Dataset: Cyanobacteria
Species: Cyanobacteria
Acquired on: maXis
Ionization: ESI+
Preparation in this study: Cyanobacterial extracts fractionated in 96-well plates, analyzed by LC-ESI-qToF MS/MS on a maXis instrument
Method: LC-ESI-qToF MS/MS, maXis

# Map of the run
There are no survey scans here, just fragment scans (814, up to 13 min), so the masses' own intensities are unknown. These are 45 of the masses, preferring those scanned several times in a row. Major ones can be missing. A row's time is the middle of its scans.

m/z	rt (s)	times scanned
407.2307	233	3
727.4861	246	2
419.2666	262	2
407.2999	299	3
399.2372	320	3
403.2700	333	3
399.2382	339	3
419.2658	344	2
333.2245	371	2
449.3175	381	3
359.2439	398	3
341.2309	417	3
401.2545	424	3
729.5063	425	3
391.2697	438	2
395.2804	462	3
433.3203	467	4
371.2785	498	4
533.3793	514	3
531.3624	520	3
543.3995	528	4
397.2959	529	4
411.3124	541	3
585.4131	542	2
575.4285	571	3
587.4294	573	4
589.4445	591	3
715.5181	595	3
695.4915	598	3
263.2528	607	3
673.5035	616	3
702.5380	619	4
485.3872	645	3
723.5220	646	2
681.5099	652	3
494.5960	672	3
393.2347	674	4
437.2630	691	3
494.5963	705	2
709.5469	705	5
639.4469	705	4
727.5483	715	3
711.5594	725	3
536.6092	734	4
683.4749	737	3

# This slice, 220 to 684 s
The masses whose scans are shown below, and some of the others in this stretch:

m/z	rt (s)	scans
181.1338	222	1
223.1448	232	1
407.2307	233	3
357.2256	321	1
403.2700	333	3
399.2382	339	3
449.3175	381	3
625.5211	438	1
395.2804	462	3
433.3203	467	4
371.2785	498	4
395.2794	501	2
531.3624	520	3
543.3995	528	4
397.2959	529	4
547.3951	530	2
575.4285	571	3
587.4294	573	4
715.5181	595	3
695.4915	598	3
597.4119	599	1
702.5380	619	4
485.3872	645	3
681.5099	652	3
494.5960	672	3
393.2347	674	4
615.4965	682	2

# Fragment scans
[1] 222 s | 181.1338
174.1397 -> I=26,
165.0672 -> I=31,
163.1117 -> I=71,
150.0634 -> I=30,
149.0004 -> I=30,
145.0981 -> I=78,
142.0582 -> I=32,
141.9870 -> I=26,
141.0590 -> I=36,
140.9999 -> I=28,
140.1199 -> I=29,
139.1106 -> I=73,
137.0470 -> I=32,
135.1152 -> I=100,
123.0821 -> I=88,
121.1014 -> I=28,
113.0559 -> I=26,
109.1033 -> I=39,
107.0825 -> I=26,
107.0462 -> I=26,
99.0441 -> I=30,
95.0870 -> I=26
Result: Tentative composition C10H17N2O+.

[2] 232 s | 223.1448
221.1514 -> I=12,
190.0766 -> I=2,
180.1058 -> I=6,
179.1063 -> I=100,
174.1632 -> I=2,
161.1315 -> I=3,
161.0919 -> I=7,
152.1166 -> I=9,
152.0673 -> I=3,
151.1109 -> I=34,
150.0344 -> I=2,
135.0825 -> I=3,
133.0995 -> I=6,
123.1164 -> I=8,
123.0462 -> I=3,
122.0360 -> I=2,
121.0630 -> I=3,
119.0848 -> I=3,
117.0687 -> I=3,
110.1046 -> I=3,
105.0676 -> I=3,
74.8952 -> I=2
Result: Tentative composition C12H19N2O2+.
Peak assignments: 123.1164: C9H15+; 133.0995: C10H13+ loss of C2H6N2O2; 151.1109: C10H15O+ loss of C2H4N2O; 179.1063: C11H15O2+ loss of CH4N2

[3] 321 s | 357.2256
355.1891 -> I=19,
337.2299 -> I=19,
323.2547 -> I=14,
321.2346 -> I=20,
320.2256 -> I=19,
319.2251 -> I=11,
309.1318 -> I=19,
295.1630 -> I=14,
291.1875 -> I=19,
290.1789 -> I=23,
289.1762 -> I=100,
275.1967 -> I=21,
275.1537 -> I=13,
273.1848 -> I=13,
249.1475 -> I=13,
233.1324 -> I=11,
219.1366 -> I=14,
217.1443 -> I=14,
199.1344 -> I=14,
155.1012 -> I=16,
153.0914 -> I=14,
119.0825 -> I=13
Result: Tentative composition C23H33OS+. This ion alone may not settle the call.

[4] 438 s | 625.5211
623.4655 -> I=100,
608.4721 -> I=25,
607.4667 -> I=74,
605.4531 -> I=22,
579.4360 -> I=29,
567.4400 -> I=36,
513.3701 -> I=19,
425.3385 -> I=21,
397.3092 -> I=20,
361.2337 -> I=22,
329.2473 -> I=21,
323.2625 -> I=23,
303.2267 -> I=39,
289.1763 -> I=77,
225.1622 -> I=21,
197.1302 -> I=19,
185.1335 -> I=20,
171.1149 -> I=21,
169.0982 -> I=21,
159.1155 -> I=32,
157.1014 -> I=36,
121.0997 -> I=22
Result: Tentative composition C41H69O4+.

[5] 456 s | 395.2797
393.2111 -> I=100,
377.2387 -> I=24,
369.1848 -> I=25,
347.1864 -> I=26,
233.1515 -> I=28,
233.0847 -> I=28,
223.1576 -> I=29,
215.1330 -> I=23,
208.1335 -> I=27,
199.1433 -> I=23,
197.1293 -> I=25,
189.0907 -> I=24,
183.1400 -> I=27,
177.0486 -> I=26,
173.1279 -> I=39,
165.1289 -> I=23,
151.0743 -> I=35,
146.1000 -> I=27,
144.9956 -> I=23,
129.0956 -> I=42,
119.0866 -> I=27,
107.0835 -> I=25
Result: Tentative composition C23H39O5+.

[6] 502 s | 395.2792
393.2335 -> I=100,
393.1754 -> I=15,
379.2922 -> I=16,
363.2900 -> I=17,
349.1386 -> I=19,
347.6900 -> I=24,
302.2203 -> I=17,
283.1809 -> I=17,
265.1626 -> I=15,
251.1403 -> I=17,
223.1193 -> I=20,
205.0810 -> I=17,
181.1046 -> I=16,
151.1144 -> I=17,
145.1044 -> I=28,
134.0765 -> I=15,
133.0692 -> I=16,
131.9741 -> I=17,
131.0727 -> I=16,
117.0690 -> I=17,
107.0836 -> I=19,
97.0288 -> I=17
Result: Tentative composition C23H39O5+.

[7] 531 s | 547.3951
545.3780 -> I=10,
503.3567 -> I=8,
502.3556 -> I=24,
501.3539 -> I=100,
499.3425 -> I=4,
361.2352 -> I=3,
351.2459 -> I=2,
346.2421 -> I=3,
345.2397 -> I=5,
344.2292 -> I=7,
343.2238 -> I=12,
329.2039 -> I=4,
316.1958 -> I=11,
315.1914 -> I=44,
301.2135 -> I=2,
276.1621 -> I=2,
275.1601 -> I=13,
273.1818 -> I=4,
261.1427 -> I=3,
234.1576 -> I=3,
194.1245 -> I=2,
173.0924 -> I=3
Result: Ion C33H55O6+, likely [M+H]+ of C33H54O6; structure open. A better scan would help confirm this.
Possible structures for C33H54O6 [M+H]+ (probability): 0.34 Tris(2-ethylhexyl)trimellitate, CCCCC(CC)COC(=O)c1ccc(C(=O)OCC(CC)CCCC)c(C(=O)OCC(CC)CCCC)c1; 0.16 trioctyl benzene-1,2,4-tricarboxylate, CCCCCCCCOC(=O)c1ccc(C(=O)OCCCCCCCC)c(C(=O)OCCCCCCCC)c1; 0.05 CCCCCC(C)COC(=O)c1ccc(C(=O)OCCC(C)CCCC)c(C(=O)OCCCCC(C)CC)c1; 0.03 tris(2-methylheptyl) benzene-1,2,4-tricarboxylate, CCCCCC(C)COC(=O)c1ccc(C(=O)OCC(C)CCCCC)c(C(=O)OCC(C)CCCCC)c1; 0.42 none of these
Peak assignments: 343.2238: C22H31O3+; 345.2397: C22H33O3+; 501.3539: C31H49O5+ loss of C2H6O

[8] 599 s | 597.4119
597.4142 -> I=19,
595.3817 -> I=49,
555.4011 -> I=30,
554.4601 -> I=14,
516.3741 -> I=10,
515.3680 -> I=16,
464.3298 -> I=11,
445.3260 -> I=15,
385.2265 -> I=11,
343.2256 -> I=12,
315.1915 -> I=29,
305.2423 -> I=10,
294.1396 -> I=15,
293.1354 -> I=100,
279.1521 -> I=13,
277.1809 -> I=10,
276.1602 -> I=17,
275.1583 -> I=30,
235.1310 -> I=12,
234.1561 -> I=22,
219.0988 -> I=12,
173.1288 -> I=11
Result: [M+H]+ of C33H52N6O4; a weak lead is Cc1nccn1CCCCc1ccc(CC(=O)NC(CO)C(=O)NC(CCCCN)C(=O)NCCC2CCCCC2)cc1 or something close to it.
Peak assignments: 173.1288: C8H17N2O2+; 219.0988: C9H11N6O+; 234.1561: C8H20N5O3+; 276.1602: C16H22NO3+; 277.1809: C17H25O3+; 279.1521: C18H19N2O+; 385.2265: C21H29N4O3+; 464.3298: C29H42N3O2+; 555.4011: C31H51N6O3+ loss of C2H2O; 597.4142: C33H53N6O4+ precursor

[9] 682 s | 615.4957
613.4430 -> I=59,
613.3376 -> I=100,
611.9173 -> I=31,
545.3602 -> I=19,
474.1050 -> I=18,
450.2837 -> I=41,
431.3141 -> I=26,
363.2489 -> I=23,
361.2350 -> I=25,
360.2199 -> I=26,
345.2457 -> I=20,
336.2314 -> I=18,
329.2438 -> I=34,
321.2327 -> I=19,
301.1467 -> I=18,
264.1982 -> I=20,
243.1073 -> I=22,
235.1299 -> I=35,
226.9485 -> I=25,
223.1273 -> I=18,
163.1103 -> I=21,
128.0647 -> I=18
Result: Tentative composition C39H67O5+. A better scan would help confirm this.

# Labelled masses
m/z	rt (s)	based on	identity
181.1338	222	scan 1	tentatively C10H17N2O+
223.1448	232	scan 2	tentatively C12H19N2O2+
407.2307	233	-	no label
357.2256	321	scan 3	tentatively C23H33OS+
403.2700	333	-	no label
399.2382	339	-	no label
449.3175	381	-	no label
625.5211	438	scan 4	tentatively C41H69O4+
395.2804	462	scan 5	tentatively C23H39O5+
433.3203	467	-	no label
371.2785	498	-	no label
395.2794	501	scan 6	tentatively C23H39O5+
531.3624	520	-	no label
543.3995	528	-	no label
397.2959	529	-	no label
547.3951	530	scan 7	probably C33H54O6 [M+H]+
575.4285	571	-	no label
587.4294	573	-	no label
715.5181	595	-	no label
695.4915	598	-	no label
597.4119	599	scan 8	tentatively Cc1nccn1CCCCc1ccc(CC(=O)NC(CO)C(=O)NC(CCCCN)C(=O)NCCC2CCCCC2)cc1 or an isomer, C33H52N6O4 [M+H]+
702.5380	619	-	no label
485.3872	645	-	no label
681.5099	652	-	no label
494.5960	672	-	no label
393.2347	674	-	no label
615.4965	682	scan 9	tentatively C39H67O5+